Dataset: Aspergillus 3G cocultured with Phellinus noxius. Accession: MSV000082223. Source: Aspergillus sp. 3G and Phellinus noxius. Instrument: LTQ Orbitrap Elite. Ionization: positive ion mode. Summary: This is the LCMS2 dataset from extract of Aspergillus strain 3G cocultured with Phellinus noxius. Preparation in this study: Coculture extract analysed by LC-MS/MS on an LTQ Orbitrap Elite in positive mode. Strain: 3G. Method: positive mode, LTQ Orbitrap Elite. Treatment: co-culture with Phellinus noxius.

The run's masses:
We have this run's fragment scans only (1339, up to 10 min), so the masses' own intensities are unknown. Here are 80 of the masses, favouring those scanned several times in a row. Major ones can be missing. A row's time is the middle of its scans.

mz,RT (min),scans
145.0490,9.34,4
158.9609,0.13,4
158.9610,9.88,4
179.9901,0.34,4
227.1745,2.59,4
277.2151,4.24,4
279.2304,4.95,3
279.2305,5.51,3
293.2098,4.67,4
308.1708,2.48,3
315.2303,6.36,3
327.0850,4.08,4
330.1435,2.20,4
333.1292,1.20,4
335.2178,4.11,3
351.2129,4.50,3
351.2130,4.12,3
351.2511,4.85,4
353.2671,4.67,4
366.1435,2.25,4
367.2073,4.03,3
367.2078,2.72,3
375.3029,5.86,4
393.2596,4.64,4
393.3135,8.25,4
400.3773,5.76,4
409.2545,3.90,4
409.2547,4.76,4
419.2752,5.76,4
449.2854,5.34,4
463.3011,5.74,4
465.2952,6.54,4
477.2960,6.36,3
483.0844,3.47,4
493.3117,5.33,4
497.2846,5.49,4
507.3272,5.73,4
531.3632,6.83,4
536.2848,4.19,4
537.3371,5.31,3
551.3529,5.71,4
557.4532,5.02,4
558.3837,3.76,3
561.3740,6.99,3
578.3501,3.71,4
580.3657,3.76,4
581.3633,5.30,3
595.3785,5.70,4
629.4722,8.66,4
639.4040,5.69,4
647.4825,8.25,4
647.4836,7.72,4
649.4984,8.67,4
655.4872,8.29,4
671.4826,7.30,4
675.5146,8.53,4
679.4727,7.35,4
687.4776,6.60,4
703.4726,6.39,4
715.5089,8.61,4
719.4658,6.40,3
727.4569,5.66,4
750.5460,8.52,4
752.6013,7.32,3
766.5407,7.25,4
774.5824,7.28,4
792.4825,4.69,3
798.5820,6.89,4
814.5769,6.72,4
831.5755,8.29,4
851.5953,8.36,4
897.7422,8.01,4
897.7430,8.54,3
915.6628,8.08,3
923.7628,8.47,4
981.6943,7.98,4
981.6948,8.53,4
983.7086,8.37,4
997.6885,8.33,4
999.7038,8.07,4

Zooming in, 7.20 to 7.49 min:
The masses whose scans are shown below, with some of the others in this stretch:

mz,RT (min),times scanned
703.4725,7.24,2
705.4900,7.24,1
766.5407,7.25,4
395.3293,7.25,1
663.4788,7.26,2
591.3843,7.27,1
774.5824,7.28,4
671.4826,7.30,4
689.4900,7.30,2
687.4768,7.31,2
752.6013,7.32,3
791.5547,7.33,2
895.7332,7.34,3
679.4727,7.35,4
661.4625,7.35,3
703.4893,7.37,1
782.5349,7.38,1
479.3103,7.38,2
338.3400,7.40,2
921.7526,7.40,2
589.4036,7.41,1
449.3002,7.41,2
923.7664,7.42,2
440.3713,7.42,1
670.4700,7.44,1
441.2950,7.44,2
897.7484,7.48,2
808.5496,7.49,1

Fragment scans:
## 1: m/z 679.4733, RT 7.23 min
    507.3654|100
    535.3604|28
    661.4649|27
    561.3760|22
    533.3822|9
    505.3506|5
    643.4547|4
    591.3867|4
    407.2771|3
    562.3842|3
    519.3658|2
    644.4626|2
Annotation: Precursor loses H2O to 661.4649. Candidate ion formulas, none certain: C37H68NaO9+ 0.58. If right, neutral C37H68O9, [M+Na]+. If C37H68NaO9+: assigned ions: 661.4649 C37H66NaO8+, 561.3760 C31H54NaO7+, 535.3604 C29H52NaO7+, 533.3822 C30H54NaO6+, 507.3654 C28H52NaO6+, 505.3506 C28H50NaO6+.

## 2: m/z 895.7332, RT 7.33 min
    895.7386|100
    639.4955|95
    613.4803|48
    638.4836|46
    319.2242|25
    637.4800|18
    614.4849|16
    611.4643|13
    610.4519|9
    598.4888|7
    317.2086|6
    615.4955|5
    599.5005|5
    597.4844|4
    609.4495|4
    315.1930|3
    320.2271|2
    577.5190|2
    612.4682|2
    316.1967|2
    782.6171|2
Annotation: Best ion formula, uncertain: C55H100NaO7+.
Assigned peaks: 317.2086: C18H30NaO3+; 319.2242: C18H32NaO3+; 597.4844: C37H66NaO4+; 609.4495: C37H62NaO5+; 611.4643: C37H64NaO5+; 637.4800: C39H66NaO5+; 639.4955: C39H68NaO5+; 895.7386: precursor

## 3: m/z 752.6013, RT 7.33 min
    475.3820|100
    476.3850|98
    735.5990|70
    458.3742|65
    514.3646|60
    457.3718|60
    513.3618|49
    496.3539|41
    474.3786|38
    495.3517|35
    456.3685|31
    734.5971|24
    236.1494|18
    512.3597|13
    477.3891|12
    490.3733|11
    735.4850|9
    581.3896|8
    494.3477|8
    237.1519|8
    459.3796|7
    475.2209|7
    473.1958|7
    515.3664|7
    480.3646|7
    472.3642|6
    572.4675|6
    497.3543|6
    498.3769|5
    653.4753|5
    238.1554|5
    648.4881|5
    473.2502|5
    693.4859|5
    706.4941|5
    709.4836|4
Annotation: Best ion formula, uncertain: C44H82NO8+. This spectrum alone may not be enough to confirm it.

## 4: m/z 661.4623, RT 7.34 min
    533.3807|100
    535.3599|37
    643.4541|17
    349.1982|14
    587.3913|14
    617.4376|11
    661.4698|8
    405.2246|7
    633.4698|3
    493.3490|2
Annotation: C37H66NaO8+; most likely C37H66O8 as [M+Na]+. No structure assigned.
Assigned peaks: 349.1982: C18H30NaO5+; 405.2246: C21H34NaO6+; 533.3807: C30H54NaO6+; 535.3599: C29H52NaO7+; 587.3913: C33H56NaO7+ (C4H10O lost); 617.4376: C35H62NaO7+ (C2H4O lost); 643.4541: C37H64NaO7+ (H2O lost); 661.4698: precursor

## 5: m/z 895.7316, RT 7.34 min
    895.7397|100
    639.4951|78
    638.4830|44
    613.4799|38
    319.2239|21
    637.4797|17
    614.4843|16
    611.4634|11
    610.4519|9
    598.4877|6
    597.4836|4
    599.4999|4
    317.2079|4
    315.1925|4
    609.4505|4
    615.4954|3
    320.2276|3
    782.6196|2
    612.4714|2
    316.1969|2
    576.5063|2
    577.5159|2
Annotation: Best ion formula, uncertain: C55H100NaO7+.
Assigned peaks: 315.1925: C18H28NaO3+; 317.2079: C18H30NaO3+; 319.2239: C18H32NaO3+; 597.4836: C37H66NaO4+; 599.4999: C37H68NaO4+; 611.4634: C37H64NaO5+; 637.4797: C39H66NaO5+; 639.4951: C39H68NaO5+; 895.7397: precursor

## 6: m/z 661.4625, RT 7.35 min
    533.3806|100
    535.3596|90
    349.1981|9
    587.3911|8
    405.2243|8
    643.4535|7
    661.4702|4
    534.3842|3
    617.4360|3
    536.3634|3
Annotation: C37H66NaO8+; most likely C37H66O8 as [M+Na]+. No structure assigned.
Assigned peaks: 349.1981: C18H30NaO5+; 405.2243: C21H34NaO6+; 533.3806: C30H54NaO6+; 535.3596: C29H52NaO7+; 587.3911: C33H56NaO7+ (C4H10O lost); 643.4535: C37H64NaO7+ (H2O lost); 661.4702: precursor

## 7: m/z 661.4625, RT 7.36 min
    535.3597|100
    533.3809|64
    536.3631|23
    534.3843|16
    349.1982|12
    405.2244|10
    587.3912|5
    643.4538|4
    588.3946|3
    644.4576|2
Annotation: C37H66NaO8+; most likely C37H66O8 as [M+Na]+. No structure assigned.
Assigned peaks: 349.1982: C18H30NaO5+; 405.2244: C21H34NaO6+; 533.3809: C30H54NaO6+; 535.3597: C29H52NaO7+; 587.3912: C33H56NaO7+ (C4H10O lost); 643.4538: C37H64NaO7+ (H2O lost)

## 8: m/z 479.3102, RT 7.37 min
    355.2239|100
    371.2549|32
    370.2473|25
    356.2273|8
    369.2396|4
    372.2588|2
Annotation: Candidate ion formulas, none certain: C29H44NaO4+ 0.08.

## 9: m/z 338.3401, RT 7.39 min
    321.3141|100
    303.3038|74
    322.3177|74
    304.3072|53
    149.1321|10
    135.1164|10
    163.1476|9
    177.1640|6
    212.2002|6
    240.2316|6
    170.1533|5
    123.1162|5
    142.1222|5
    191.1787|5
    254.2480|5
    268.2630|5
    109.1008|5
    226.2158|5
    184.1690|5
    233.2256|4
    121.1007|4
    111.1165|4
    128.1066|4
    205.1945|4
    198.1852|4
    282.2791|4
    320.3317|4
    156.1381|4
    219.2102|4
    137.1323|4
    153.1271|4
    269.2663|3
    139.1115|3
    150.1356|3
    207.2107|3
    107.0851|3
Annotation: The ion is C22H44NO+.
Assigned peaks: 109.1008: C8H13+; 111.1165: C8H15+; 121.1007: C9H13+; 123.1162: C9H15+; 128.1066: C7H14NO+; 135.1164: C10H15+; 142.1222: C8H16NO+; 149.1321: C11H17+; 163.1476: C12H19+; 170.1533: C10H20NO+; 177.1640: C13H21+; 184.1690: C11H22NO+; 198.1852: C12H24NO+; 212.2002: C13H26NO+; 226.2158: C14H28NO+; 240.2316: C15H30NO+ (C7H14 lost); 254.2480: C16H32NO+ (C6H12 lost); 268.2630: C17H34NO+ (C5H10 lost); 282.2791: C18H36NO+ (C4H8 lost); 303.3038: C22H39+ (H2O + NH3 lost); 320.3317: C22H42N+ (H2O lost); 321.3141: C22H41O+ (NH3 lost)

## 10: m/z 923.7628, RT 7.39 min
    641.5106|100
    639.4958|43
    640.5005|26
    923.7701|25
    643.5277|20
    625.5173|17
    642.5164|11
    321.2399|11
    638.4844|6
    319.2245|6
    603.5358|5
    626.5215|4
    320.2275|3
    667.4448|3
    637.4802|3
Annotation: C57H104NaO7+; most likely C57H104O7 as [M+Na]+. No structure assigned. Class: Glycerolipids.
Assigned peaks: 319.2245: C18H32NaO3+; 321.2399: C18H34NaO3+; 639.4958: C39H68NaO5+; 640.5005: C39H69NaO5+•; 641.5106: C39H70NaO5+; 923.7701: precursor

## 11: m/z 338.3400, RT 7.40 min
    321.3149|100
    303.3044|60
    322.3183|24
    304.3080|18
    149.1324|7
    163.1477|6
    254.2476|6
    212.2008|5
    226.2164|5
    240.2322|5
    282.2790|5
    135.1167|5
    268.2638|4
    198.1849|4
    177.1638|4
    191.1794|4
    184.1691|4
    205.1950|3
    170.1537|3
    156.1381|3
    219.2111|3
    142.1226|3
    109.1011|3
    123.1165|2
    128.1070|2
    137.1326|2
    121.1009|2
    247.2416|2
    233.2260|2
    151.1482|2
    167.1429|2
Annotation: The ion is C22H44NO+.
Assigned peaks: 135.1167: C10H15+; 149.1324: C11H17+; 163.1477: C12H19+; 198.1849: C12H24NO+; 212.2008: C13H26NO+; 226.2164: C14H28NO+; 240.2322: C15H30NO+ (C7H14 lost); 254.2476: C16H32NO+ (C6H12 lost); 268.2638: C17H34NO+ (C5H10 lost); 282.2790: C18H36NO+ (C4H8 lost); 303.3044: C22H39+ (H2O + NH3 lost); 321.3149: C22H41O+ (NH3 lost)

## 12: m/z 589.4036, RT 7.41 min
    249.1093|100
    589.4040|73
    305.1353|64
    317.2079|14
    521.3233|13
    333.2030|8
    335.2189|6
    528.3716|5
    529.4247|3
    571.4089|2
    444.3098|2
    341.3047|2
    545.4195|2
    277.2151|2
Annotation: Unknown.

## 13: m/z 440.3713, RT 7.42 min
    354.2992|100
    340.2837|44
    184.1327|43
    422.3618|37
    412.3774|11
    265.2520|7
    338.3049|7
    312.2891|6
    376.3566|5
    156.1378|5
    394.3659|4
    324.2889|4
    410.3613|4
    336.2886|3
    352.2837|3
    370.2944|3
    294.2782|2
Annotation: The ion is C26H50NO4+.
Assigned peaks: 156.1378: C9H18NO+; 184.1327: C10H18NO2+; 265.2520: C18H33O+; 312.2891: C19H38NO2+; 338.3049: C21H40NO2+; 340.2837: C20H38NO3+; 354.2992: C21H40NO3+ (C5H10O lost); 376.3566: C25H46NO+ (CH2O2 + H2O lost); 412.3774: C25H50NO3+ (CO lost); 422.3618: C26H48NO3+ (H2O lost)

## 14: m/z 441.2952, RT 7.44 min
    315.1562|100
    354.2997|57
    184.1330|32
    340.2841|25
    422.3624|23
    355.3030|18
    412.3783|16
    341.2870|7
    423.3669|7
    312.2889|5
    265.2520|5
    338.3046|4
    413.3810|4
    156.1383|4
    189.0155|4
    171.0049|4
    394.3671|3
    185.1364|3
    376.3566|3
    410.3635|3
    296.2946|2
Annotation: Tentatively Diisononyl phthalate, CC(C)CCCCCCOC(=O)c1ccccc1C(=O)OCCCCCCC(C)C or a related isomer (C26H42O4, [M+Na]+). Much of the strong signal is not assigned to this ion.

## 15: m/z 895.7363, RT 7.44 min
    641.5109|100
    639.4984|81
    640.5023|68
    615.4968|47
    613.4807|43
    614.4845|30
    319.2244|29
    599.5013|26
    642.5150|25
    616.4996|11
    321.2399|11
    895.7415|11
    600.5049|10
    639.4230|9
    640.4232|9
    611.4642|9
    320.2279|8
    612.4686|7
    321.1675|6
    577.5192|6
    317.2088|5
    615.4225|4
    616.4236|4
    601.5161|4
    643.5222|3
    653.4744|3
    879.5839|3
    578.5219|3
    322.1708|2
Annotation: Best ion formula, uncertain: C55H100NaO7+.
Assigned peaks: 317.2088: C18H30NaO3+; 319.2244: C18H32NaO3+; 321.1675: C16H26NaO5+; 321.2399: C18H34NaO3+; 577.5192: C37H69O4+; 611.4642: C37H64NaO5+; 615.4225: C35H60NaO7+; 640.5023: C39H69NaO5+•; 895.7415: precursor

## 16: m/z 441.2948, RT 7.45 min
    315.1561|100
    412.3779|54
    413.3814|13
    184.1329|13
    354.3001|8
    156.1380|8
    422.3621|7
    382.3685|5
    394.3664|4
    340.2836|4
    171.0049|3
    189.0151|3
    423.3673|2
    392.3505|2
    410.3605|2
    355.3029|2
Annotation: Tentatively Diisononyl phthalate, CC(C)CCCCCCOC(=O)c1ccccc1C(=O)OCCCCCCC(C)C or a related isomer (C26H42O4, [M+Na]+). Class: Benzene and substituted derivatives.
Assigned peaks: 315.1561: C17H24NaO4+
Ranked candidates for C26H42O4 [M+Na]+: Diisononyl phthalate, CC(C)CCCCCCOC(=O)c1ccccc1C(=O)OCCCCCCC(C)C 0.14; Bis(3,5,5-trimethylhexyl) phthalate, CC(CCOC(=O)c1ccccc1C(=O)OCCC(C)CC(C)(C)C)CC(C)(C)C 0.04; something else 0.82

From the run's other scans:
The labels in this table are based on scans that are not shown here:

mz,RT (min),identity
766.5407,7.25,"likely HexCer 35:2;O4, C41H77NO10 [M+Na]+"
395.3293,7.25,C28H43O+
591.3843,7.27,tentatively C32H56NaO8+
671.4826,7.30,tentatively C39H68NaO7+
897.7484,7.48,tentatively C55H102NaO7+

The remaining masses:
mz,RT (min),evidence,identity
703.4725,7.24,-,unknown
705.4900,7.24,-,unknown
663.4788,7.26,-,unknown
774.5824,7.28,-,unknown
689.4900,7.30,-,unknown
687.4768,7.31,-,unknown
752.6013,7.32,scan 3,tentatively C44H82NO8+
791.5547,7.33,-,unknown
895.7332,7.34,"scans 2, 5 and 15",tentatively C55H100NaO7+
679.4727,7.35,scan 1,unknown
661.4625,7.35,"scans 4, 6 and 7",probably C37H66O8 [M+Na]+
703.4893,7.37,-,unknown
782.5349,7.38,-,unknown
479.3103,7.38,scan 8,unknown
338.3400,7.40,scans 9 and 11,C22H44NO+
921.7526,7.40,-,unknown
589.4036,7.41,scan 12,unknown
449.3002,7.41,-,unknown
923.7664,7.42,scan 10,probably C57H104O7 [M+Na]+
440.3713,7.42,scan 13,C26H50NO4+
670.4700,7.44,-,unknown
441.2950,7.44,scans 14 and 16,"tentatively Diisononyl phthalate or an isomer, C26H42O4 [M+Na]+ (the spectrum may be mixed), usually a lab contaminant"
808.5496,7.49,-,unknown